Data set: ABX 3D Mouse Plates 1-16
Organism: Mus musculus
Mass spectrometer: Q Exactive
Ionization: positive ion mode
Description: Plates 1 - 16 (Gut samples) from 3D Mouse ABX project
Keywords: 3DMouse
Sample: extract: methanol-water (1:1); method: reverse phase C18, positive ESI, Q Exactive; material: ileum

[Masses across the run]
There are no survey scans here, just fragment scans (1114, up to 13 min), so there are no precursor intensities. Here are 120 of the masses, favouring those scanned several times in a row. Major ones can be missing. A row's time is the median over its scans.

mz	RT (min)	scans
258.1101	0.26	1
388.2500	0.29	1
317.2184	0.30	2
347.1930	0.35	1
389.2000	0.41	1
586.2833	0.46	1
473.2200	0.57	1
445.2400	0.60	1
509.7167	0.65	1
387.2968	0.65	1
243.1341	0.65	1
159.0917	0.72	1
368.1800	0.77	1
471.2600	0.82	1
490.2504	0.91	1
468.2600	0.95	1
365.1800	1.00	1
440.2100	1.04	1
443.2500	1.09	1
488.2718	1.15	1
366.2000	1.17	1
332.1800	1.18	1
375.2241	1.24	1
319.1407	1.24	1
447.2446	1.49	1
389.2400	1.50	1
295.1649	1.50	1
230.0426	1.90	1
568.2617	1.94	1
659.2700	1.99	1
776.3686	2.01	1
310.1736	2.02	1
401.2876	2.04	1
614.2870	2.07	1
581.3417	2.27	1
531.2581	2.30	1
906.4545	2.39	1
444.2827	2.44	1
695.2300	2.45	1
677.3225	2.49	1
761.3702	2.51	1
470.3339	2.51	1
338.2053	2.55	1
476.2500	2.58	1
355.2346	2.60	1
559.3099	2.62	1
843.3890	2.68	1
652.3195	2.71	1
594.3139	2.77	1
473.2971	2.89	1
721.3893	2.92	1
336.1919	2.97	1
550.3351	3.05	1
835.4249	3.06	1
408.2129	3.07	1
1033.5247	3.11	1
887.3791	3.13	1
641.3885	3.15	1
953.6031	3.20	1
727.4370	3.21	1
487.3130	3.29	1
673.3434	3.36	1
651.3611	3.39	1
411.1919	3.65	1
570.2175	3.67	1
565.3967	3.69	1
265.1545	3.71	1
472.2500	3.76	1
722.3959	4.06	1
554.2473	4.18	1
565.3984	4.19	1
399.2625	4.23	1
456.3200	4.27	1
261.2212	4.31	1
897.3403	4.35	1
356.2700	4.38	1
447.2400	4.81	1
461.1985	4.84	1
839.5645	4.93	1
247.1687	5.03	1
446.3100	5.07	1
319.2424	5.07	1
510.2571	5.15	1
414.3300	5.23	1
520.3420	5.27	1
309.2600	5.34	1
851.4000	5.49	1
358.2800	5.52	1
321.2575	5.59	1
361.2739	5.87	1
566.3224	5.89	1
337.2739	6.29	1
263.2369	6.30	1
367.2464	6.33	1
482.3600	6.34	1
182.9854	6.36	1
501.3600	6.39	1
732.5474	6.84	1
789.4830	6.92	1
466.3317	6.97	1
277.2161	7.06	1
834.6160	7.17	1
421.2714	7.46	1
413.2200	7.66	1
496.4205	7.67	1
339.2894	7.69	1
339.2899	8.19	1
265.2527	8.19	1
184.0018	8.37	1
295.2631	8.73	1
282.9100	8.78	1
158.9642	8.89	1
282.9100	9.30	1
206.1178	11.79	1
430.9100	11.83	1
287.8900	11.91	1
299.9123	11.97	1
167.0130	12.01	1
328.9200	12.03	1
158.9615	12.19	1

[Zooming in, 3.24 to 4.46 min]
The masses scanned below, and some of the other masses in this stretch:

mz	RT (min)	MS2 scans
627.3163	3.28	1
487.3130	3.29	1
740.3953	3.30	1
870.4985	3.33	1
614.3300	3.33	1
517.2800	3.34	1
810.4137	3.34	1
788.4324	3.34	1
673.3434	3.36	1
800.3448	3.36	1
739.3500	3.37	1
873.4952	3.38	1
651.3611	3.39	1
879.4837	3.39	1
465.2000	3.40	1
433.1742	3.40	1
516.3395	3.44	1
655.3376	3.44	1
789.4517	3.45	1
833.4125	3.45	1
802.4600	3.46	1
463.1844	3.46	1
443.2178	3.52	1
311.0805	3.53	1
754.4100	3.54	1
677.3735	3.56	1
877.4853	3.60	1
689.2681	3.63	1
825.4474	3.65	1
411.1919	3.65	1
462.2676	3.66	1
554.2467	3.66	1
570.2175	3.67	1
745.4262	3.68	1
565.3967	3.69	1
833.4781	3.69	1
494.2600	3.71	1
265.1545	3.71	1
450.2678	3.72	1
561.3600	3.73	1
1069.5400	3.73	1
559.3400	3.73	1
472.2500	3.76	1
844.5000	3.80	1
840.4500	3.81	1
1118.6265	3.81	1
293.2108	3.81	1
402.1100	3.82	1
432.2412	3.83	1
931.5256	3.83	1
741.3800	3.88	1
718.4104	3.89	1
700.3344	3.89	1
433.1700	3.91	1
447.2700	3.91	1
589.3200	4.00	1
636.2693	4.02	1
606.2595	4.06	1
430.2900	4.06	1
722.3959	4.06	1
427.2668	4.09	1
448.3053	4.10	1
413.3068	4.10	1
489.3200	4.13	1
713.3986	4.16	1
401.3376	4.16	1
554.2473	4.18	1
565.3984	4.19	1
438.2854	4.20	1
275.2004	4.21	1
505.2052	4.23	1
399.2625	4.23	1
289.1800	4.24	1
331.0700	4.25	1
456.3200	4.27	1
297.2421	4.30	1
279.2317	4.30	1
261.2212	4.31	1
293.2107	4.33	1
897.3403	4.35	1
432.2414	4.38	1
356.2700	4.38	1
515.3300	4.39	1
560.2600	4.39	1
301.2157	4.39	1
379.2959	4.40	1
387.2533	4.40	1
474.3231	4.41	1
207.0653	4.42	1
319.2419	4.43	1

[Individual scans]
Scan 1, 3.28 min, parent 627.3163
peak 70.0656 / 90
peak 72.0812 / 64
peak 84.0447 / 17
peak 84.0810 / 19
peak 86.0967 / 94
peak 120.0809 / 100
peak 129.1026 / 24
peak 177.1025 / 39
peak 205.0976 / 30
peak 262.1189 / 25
Low-mass fragments fit 120.0809 C8H10N+, 86.0967 C5H12N+, 84.0810 C5H10N+, 84.0447 C4H6NO+, 72.0812 C4H10N+, 70.0656 C4H8N+.

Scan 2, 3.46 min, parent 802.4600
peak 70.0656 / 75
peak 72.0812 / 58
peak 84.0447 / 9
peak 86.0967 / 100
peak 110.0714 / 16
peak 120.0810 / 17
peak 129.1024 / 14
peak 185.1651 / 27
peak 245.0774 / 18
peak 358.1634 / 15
Low-mass fragments fit 120.0810 C8H10N+, 110.0714 C5H8N3+, 86.0967 C5H12N+, 84.0447 C4H6NO+, 72.0812 C4H10N+, 70.0656 C4H8N+.

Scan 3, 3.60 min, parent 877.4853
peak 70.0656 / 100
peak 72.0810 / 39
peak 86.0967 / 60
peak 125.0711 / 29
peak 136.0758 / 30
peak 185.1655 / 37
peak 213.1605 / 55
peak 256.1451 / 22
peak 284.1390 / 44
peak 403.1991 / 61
[M+H]+ of C45H64N8O10; a weak lead is Spinorphin, CC(C)CC(N)C(=O)NC(C(=O)NC(C(=O)NC(Cc1ccc(O)cc1)C(=O)N1CCCC1C(=O)NC(Cc1c[nH]c2ccccc12)C(=O)NC(C(=O)O)C(C)O)C(C)C)C(C)C or something close to it. A better scan would help confirm this.
Peak formulas, by exact mass:
  70.0656 C4H8N+
  72.0810 C4H10N+
  86.0967 C5H12N+
  125.0711 C6H9N2O+
  136.0758 C8H10NO+
  185.1655 C10H21N2O+
  213.1605 C11H21N2O2+
  256.1451 C15H18N3O+
  284.1390 C16H18N3O2+

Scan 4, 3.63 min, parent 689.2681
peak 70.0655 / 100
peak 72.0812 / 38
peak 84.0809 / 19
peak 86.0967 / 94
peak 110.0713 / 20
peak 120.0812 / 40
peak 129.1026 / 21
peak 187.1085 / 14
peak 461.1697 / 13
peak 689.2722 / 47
Low-mass fragments fit 120.0812 C8H10N+, 110.0713 C5H8N3+, 86.0967 C5H12N+, 84.0809 C5H10N+, 72.0812 C4H10N+, 70.0655 C4H8N+.

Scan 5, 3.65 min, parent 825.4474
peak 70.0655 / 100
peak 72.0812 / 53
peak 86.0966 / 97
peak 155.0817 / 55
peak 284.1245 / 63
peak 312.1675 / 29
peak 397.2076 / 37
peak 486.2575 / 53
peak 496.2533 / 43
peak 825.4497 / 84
Low-mass fragments fit 155.0817 C7H11N2O2+, 86.0966 C5H12N+, 72.0812 C4H10N+, 70.0655 C4H8N+.

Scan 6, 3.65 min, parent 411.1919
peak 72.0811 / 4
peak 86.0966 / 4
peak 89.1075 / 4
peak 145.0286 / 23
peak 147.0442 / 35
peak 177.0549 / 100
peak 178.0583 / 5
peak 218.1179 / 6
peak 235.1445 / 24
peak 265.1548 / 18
[M+H]+ of C23H26N2O5, probably COc1cc(C=CC(=O)NCCCCNC(=O)C=Cc2ccc(O)cc2)ccc1O.
Structure candidates for C23H26N2O5 [M+H]+, most likely first:
  COc1cc(C=CC(=O)NCCCCNC(=O)C=Cc2ccc(O)cc2)ccc1O, p=0.72
  Coumaroyl feruloylputrescine, COc1cc(C=CC(=O)N(CCCCN)C(=O)C=Cc2ccc(O)cc2)ccc1O, p=0.04
  none of these, p=0.24
Peak formulas, by exact mass:
  86.0966 C5H12N+
  89.1075 C4H13N2+
  145.0286 C9H5O2+
  147.0442 C9H7O2+ coumaroyl acylium
  177.0549 C10H9O3+ feruloyl acylium
  218.1179 C13H16NO2+ from *CCCCNC(=O)C=Cc1ccc(O)cc1
  235.1445 C13H19N2O2+ from *NCCCCNC(=O)C=Cc1ccc(O)cc1
  265.1548 C14H21N2O3+

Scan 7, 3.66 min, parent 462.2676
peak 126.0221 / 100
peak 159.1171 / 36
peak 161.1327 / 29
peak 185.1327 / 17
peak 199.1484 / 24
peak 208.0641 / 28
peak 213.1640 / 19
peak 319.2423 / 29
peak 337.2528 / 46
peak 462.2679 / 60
Best ion formula, uncertain: C26H40NO4S+.
Peak formulas, by exact mass:
  126.0221 C2H8NO3S+
  159.1171 C12H15+
  161.1327 C12H17+
  185.1327 C14H17+
  199.1484 C15H19+
  208.0641 C7H14NO4S+
  213.1640 C16H21+
  319.2423 C24H31+
  337.2528 C24H33O+
  462.2679 precursor

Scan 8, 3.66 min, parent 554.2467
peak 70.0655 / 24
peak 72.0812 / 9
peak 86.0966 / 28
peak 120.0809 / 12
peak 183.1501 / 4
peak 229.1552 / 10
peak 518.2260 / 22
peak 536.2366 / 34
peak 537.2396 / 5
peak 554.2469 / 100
Neutral losses: H2O to 536.2366, 2 H2O to 518.2260. Low-mass fragments fit 120.0809 C8H10N+, 86.0966 C5H12N+, 72.0812 C4H10N+, 70.0655 C4H8N+. Formula candidates: C27H37N3NaO8+, score 0.48.

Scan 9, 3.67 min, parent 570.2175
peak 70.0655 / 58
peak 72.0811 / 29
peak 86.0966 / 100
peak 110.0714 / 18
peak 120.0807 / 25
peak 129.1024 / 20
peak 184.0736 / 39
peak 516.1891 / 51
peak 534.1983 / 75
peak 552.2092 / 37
Neutral losses: H2O to 552.2092, 2 H2O to 534.1983. Low-mass fragments fit 120.0807 C8H10N+, 110.0714 C5H8N3+, 86.0966 C5H12N+, 72.0811 C4H10N+, 70.0655 C4H8N+.

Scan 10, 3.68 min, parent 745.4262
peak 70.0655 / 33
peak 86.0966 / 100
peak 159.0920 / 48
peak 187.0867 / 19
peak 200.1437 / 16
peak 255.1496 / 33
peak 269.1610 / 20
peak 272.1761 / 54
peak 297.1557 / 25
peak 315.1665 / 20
Best ion formula, uncertain: C36H57N8O9+.
Peak formulas, by exact mass:
  70.0655 C4H8N+
  86.0966 C5H12N+
  159.0920 C10H11N2+
  187.0867 C11H11N2O+
  200.1437 C14H18N+
  255.1496 C16H19N2O+
  272.1761 C16H22N3O+

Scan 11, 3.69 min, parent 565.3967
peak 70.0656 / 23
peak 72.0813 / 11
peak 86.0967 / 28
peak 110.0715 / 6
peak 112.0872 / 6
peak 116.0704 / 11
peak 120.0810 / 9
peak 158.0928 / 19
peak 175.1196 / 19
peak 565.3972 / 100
[M+H]+ of C30H52N4O6; a weak lead is Arg-CA, CC(CCC(=O)NC(CCCNC(=N)N)C(=O)O)C1CCC2C3C(O)CC4CC(O)CCC4(C)C3CC(O)C12C or something close to it. Class: Steroids and steroid derivatives.
Peak formulas, by exact mass:
  70.0656 C4H8N+
  72.0813 C4H10N+
  86.0967 C5H12N+
  110.0715 C5H8N3+
  112.0872 C5H10N3+
  116.0704 C5H10NO2+
  120.0810 C8H10N+
  158.0928 C6H12N3O2+
  175.1196 C6H15N4O2+
  565.3972 precursor

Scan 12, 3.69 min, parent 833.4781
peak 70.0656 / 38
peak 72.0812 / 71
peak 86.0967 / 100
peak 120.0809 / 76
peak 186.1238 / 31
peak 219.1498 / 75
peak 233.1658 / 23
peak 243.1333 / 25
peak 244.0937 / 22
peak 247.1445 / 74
Likely formula C40H64N8O11 ([M+H]+, ion C40H65N8O11+). Class: Carboxylic acids and derivatives.
Peak formulas, by exact mass:
  70.0656 C4H8N+
  72.0812 C4H10N+
  86.0967 C5H12N+
  120.0809 C8H10N+
  186.1238 C8H16N3O2+
  219.1498 C13H19N2O+
  233.1658 C14H21N2O+
  247.1445 C14H19N2O2+

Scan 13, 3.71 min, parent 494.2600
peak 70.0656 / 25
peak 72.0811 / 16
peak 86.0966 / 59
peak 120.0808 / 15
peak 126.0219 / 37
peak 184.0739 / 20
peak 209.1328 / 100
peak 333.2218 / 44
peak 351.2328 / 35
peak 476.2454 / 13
Low-mass fragments fit 120.0808 C8H10N+, 86.0966 C5H12N+, 72.0811 C4H10N+, 70.0656 C4H8N+.

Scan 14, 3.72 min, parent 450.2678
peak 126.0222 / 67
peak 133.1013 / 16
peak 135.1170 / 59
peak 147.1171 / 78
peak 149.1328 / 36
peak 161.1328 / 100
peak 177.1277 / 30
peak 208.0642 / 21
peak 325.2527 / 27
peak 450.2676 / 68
[M+H-2H2O]+ of C25H43NO6S; a weak lead is CC(CC(=O)NCCS(=O)(=O)O)C1CCC2C3C(O)CC4CC(O)CCC4(C)C3CCC12C or something close to it. Class: Steroids and steroid derivatives.
Peak formulas, by exact mass:
  126.0222 C2H8NO3S+
  133.1013 C10H13+
  135.1170 C10H15+
  147.1171 C11H15+
  149.1328 C11H17+
  161.1328 C12H17+
  177.1277 C12H17O+
  208.0642 C7H14NO4S+
  325.2527 C23H33O+
  450.2676 precursor

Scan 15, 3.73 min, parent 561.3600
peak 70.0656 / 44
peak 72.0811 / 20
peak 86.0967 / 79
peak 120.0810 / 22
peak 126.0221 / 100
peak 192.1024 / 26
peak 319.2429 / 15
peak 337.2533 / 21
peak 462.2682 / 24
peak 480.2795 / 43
Best ion formula, uncertain: C28H53N2O7S+. Class: Steroids and steroid derivatives.
Structure candidates for C28H49NO7S [M+NH4]+, most likely first:
  CCC1C(O)C2C3CCC(C(C)CCC(=O)NCCS(=O)(=O)O)C3(C)CC(O)C2C2(C)CCC(O)CC12, p=0.10
  COC1(OC)CCC2(C)C(CC(O)C3C2CCC2(C)C(C(C)CCC(=O)NCCS(=O)(=O)O)CCC32)C1 (in silico), p=0.06
  none of these, p=0.84
Peak formulas, by exact mass:
  70.0656 C4H8N+
  72.0811 C4H10N+
  86.0967 C5H12N+
  120.0810 C8H10N+
  126.0221 C2H8NO3S+
  192.1024 C11H14NO2+
  319.2429 C16H35N2O2S+
  337.2533 C16H37N2O3S+
  462.2682 C26H40NO4S+
  480.2795 C26H42NO5S+

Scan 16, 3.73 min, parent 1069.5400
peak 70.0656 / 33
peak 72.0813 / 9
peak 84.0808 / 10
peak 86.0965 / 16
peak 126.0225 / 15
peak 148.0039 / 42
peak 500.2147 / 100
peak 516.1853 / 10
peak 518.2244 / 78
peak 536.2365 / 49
Low-mass fragments fit 86.0965 C5H12N+, 84.0808 C5H10N+, 72.0813 C4H10N+, 70.0656 C4H8N+.

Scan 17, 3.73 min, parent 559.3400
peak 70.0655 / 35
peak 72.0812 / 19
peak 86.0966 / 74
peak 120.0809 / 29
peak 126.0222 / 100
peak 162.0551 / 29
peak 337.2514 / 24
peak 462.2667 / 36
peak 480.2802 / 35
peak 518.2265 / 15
Low-mass fragments fit 120.0809 C8H10N+, 86.0966 C5H12N+, 72.0812 C4H10N+, 70.0655 C4H8N+.

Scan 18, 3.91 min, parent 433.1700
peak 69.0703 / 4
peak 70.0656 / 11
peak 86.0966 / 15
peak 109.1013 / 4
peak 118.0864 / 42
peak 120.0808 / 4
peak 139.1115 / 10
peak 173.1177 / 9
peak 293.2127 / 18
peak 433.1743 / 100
Low-mass fragments fit 173.1177 C9H17O3+, 120.0808 C8H10N+, 118.0864 C5H12NO2+, 109.1013 C8H13+, 86.0966 C5H12N+, 70.0656 C4H8N+, 69.0703 C5H9+.

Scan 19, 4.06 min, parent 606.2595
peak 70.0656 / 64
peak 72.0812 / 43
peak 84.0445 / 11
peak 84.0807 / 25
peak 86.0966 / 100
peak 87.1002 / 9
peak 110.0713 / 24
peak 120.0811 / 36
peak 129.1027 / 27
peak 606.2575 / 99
Low-mass fragments fit 120.0811 C8H10N+, 110.0713 C5H8N3+, 86.0966 C5H12N+, 84.0807 C5H10N+, 84.0445 C4H6NO+, 72.0812 C4H10N+, 70.0656 C4H8N+. Formula candidates: C36H36N3O6+, score 0.10.

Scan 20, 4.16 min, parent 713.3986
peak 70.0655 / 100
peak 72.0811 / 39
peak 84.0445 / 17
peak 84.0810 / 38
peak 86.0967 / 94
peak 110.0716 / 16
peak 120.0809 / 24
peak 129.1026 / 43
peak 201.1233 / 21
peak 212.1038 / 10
Low-mass fragments fit 120.0809 C8H10N+, 110.0716 C5H8N3+, 86.0967 C5H12N+, 84.0810 C5H10N+, 84.0445 C4H6NO+, 72.0811 C4H10N+, 70.0655 C4H8N+.

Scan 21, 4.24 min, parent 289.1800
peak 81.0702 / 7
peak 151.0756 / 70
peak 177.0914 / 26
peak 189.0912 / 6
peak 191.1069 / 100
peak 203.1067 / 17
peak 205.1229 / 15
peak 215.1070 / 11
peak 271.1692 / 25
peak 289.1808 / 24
The ion is C18H25O3+.
Peak formulas, by exact mass:
  81.0702 C6H9+
  151.0756 C9H11O2+
  177.0914 C11H13O2+
  189.0912 C12H13O2+
  191.1069 C12H15O2+
  203.1067 C13H15O2+
  205.1229 C13H17O2+
  215.1070 C14H15O2+
  271.1692 C18H23O2+
  289.1808 precursor

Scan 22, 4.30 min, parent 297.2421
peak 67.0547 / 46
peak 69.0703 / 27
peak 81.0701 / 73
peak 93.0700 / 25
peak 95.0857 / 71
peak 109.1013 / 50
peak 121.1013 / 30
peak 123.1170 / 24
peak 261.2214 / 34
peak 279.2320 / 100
The ion is C18H33O3+.
Peak formulas, by exact mass:
  67.0547 C5H7+
  69.0703 C5H9+
  81.0701 C6H9+
  93.0700 C7H9+
  95.0857 C7H11+
  109.1013 C8H13+
  121.1013 C9H13+
  123.1170 C9H15+
  261.2214 C18H29O+
  279.2320 C18H31O2+

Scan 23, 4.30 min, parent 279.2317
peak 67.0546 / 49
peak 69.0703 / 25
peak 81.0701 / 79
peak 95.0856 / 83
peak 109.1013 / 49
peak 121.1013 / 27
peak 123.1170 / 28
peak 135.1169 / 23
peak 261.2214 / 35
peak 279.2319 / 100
The ion is C18H31O2+. Class: Fatty Acyls.
Peak formulas, by exact mass:
  67.0546 C5H7+
  69.0703 C5H9+
  81.0701 C6H9+
  95.0856 C7H11+
  109.1013 C8H13+
  121.1013 C9H13+
  123.1170 C9H15+
  135.1169 C10H15+
  261.2214 C18H29O+
  279.2319 precursor

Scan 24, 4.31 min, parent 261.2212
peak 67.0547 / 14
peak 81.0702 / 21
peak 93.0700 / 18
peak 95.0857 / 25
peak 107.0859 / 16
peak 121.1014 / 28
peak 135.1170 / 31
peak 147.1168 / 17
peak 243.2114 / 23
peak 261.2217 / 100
The ion is C18H29O+. Class: Fatty Acyls.
Peak formulas, by exact mass:
  67.0547 C5H7+
  81.0702 C6H9+
  93.0700 C7H9+
  95.0857 C7H11+
  107.0859 C8H11+
  121.1014 C9H13+
  135.1170 C10H15+
  147.1168 C11H15+
  243.2114 C18H27+
  261.2217 precursor

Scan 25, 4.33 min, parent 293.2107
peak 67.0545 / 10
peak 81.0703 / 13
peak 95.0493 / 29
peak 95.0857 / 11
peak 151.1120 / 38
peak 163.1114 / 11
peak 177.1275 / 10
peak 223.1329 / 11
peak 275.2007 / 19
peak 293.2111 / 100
The ion is C18H29O3+.
Peak formulas, by exact mass:
  67.0545 C5H7+
  81.0703 C6H9+
  95.0493 C6H7O+
  95.0857 C7H11+
  151.1120 C10H15O+
  163.1114 C11H15O+
  177.1275 C12H17O+
  223.1329 C13H19O3+
  275.2007 C18H27O2+
  293.2111 precursor

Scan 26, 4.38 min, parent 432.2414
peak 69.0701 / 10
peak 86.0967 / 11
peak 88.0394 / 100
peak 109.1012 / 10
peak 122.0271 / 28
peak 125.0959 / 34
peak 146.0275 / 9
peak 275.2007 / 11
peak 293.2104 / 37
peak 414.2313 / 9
Formula C21H37NO6S ([M+H]+), rings plus double bonds: 4. No structure assigned.
Peak formulas, by exact mass:
  69.0701 C5H9+
  86.0967 C5H12N+
  88.0394 C3H6NO2+
  109.1012 C8H13+
  122.0271 C3H8NO2S+
  125.0959 C8H13O+
  146.0275 C5H8NO2S+
  275.2007 C18H27O2+
  293.2104 C18H29O3+
  414.2313 C21H36NO5S+

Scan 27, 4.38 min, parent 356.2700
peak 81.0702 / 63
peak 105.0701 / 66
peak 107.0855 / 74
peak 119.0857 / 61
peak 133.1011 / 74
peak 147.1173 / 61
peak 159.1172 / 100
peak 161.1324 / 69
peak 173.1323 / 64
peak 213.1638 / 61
Formula C22H33N3O ([M+H]+), rings plus double bonds: 8. No structure assigned.
Peak formulas, by exact mass:
  81.0702 C6H9+
  105.0701 C8H9+
  107.0855 C8H11+
  119.0857 C9H11+
  133.1011 C10H13+
  147.1173 C11H15+
  159.1172 C12H15+
  161.1324 C12H17+
  173.1323 C13H17+
  213.1638 C16H21+

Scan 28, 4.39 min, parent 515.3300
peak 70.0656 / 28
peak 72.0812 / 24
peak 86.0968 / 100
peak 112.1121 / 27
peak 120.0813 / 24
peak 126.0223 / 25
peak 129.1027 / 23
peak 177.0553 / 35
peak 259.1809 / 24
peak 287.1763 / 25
Formula candidates: C30H47N2O3S+, score 0.71. Top candidate: [M+H]+ of C30H46N2O3S. Assuming C30H47N2O3S+: fragment formulas: 287.1763 C17H23N2O2+, 259.1809 C16H23N2O+, 177.0553 C10H9O3+, 126.0223 C2H8NO3S+, 120.0813 C8H10N+, 112.1121 C7H14N+, 86.0968 C5H12N+, 72.0812 C4H10N+, 70.0656 C4H8N+.

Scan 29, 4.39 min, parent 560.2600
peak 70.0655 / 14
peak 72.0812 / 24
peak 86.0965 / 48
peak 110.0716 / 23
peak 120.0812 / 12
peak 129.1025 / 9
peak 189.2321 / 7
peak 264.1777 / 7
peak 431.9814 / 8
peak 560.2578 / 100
Low-mass fragments fit 120.0812 C8H10N+, 110.0716 C5H8N3+, 86.0965 C5H12N+, 72.0812 C4H10N+, 70.0655 C4H8N+.

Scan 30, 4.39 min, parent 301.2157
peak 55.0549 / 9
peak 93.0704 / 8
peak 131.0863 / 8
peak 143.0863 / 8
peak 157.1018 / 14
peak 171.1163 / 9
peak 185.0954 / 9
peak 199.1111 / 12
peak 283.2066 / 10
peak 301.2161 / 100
The ion is C20H29O2+.
Peak formulas, by exact mass:
  55.0549 C4H7+
  93.0704 C7H9+
  131.0863 C10H11+
  143.0863 C11H11+
  157.1018 C12H13+
  171.1163 C13H15+
  185.0954 C13H13O+
  199.1111 C14H15O+
  283.2066 C20H27O+
  301.2161 precursor

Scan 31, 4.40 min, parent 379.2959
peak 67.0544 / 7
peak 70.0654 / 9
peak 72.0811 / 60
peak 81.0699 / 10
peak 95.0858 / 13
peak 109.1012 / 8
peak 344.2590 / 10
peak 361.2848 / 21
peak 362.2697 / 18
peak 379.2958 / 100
Likely formula C22H38N2O3 ([M+H]+, ion C22H39N2O3+).
Peak formulas, by exact mass:
  67.0544 C5H7+
  70.0654 C4H8N+
  72.0811 C4H10N+
  81.0699 C6H9+
  95.0858 C7H11+
  109.1012 C8H13+
  344.2590 C22H34NO2+
  361.2848 C22H37N2O2+
  362.2697 C22H36NO3+
  379.2958 precursor

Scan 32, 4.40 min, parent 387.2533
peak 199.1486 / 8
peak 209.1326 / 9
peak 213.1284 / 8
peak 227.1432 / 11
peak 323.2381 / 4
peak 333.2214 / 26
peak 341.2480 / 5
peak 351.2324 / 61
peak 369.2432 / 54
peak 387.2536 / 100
The ion is C24H35O4+. Class: Steroids and steroid derivatives.
Peak formulas, by exact mass:
  199.1486 C15H19+
  209.1326 C16H17+
  213.1284 C15H17O+
  227.1432 C16H19O+
  323.2381 C23H31O+
  333.2214 C24H29O+
  341.2480 C23H33O2+
  351.2324 C24H31O2+
  369.2432 C24H33O3+
  387.2536 precursor

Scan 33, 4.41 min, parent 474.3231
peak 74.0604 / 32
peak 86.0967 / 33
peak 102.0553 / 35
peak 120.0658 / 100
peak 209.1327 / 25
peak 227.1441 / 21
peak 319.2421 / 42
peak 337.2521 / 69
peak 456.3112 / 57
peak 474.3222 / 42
Tentatively Thr-CA, CC(O)C(NC(=O)CCC(C)C1CCC2C3C(O)CC4CC(O)CCC4(C)C3CC(O)C12C)C(=O)O (C28H47NO7, [M+H-2H2O]+). Class: Steroids and steroid derivatives.
Structure candidates for C28H47NO7 [M+H-2H2O]+, most likely first:
  Thr-CA, CC(O)C(NC(=O)CCC(C)C1CCC2C3C(O)CC4CC(O)CCC4(C)C3CC(O)C12C)C(=O)O, p=0.55
  CC(CCC(=O)NC(CCO)C(=O)O)C1CCC2C3C(O)CC4CC(O)CCC4(C)C3CC(O)C12C (in silico), p=0.04
  none of these, p=0.41
Peak formulas, by exact mass:
  74.0604 C3H8NO+
  86.0967 C5H12N+
  102.0553 C4H8NO2+
  120.0658 C4H10NO3+
  209.1327 C16H17+
  227.1441 C16H19O+
  337.2521 C24H33O+
  456.3112 C28H42NO4+
  474.3222 precursor

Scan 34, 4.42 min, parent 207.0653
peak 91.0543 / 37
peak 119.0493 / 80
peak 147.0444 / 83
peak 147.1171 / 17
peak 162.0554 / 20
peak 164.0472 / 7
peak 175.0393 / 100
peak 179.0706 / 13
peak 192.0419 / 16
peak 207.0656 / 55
Neutral formula C11H12O5 ([M+H-H2O]+); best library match Sinapic acid, SMILES COc1cc(C=CC(=O)O)cc(OC)c1O.
Peak formulas, by exact mass:
  91.0543 C7H7+ benzyl/tropylium
  119.0493 C8H7O+
  147.0444 C9H7O2+ coumaroyl acylium
  175.0393 C10H7O3+
  179.0706 C10H11O3+
  192.0419 C10H8O4+•
  207.0656 precursor

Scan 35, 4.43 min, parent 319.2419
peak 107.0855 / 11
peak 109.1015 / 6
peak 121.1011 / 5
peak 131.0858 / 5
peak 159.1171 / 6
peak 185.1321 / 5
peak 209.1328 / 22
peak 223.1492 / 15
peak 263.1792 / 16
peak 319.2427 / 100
Best ion formula, uncertain: C24H31+.
Peak formulas, by exact mass:
  107.0855 C8H11+
  109.1015 C8H13+
  121.1011 C9H13+
  131.0858 C10H11+
  159.1171 C12H15+
  185.1321 C14H17+
  209.1328 C16H17+
  223.1492 C17H19+
  263.1792 C20H23+
  319.2427 precursor

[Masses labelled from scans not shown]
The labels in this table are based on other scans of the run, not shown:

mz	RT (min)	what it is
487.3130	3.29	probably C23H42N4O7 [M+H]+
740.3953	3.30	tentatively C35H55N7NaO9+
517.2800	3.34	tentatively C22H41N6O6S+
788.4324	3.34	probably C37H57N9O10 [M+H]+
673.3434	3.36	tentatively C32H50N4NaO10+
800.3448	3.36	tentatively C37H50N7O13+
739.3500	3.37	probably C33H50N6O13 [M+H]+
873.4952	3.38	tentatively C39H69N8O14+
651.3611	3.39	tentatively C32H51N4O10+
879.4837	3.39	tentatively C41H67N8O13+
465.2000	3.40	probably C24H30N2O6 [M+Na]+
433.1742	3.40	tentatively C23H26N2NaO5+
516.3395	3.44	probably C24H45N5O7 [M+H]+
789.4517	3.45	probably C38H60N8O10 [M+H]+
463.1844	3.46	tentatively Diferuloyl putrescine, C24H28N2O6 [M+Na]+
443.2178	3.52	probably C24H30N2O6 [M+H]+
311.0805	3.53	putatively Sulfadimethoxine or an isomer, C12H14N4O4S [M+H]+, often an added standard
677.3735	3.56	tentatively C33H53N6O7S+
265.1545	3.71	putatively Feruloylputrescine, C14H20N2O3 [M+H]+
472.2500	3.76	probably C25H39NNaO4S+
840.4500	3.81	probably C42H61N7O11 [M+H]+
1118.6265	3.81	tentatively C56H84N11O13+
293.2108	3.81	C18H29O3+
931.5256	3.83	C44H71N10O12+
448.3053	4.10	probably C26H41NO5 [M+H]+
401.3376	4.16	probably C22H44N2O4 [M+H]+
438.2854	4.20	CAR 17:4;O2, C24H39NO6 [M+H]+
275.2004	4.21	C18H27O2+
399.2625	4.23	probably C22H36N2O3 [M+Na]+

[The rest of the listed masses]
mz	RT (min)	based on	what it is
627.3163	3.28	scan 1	not assigned
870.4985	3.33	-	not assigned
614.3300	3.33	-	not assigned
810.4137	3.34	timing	probably [M+Na]+ of the molecule that gives 788.4324 (C37H57N9O10)
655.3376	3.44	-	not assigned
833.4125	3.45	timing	probably [M+2Na-H]+ of the molecule that gives 789.4517 (C38H60N8O10)
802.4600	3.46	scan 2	not assigned
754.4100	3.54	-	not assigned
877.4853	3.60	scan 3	tentatively Spinorphin or an isomer, C45H64N8O10 [M+H]+
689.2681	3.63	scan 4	not assigned
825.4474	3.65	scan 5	not assigned
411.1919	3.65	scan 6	likely COc1cc(C=CC(=O)NCCCCNC(=O)C=Cc2ccc(O)cc2)ccc1O, C23H26N2O5 [M+H]+
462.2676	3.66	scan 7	tentatively C26H40NO4S+
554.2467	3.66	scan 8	not assigned
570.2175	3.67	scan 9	not assigned
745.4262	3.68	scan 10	tentatively C36H57N8O9+
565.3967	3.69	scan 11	tentatively Arg-CA or an isomer, C30H52N4O6 [M+H]+
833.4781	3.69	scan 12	probably C40H64N8O11 [M+H]+
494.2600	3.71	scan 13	not assigned
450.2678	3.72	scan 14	tentatively CC(CC(=O)NCCS(=O)(=O)O)C1CCC2C3C(O)CC4CC(O)CCC4(C)C3CCC12C or an isomer, C25H43NO6S [M+H-2H2O]+
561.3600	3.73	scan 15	tentatively C28H53N2O7S+
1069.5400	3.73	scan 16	not assigned
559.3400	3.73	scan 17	not assigned
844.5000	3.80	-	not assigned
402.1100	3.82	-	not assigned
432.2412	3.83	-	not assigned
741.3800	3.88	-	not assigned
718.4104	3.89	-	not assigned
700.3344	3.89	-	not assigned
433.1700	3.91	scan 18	not assigned
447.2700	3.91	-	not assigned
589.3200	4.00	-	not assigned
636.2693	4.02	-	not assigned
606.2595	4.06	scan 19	not assigned
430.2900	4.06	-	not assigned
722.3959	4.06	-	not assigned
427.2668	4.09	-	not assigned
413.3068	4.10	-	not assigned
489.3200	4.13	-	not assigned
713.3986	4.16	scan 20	not assigned
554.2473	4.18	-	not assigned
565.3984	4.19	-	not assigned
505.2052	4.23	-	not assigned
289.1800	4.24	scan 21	C18H25O3+
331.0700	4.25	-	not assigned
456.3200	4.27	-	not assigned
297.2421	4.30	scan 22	C18H33O3+
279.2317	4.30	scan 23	C18H31O2+
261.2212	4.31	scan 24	C18H29O+
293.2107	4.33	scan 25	C18H29O3+
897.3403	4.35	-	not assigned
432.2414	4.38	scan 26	probably C21H37NO6S [M+H]+
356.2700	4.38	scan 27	probably C22H33N3O [M+H]+
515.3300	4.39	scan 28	not assigned
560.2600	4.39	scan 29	not assigned
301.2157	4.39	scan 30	C20H29O2+
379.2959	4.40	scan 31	probably C22H38N2O3 [M+H]+
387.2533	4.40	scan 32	C24H35O4+
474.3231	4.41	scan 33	tentatively Thr-CA, C28H47NO7 [M+H-2H2O]+
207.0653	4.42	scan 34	putatively Sinapic acid, C11H12O5 [M+H-H2O]+
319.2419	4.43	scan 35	tentatively C24H31+

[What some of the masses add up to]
- At 3.34 min, 2 masses probably come from one molecule, C37H57N9O10: 788.4324 [M+H]+ and 810.4137 [M+Na]+.
- At 3.45 min, 2 masses probably come from one molecule, C38H60N8O10: 789.4517 [M+H]+ and 833.4125 [M+2Na-H]+.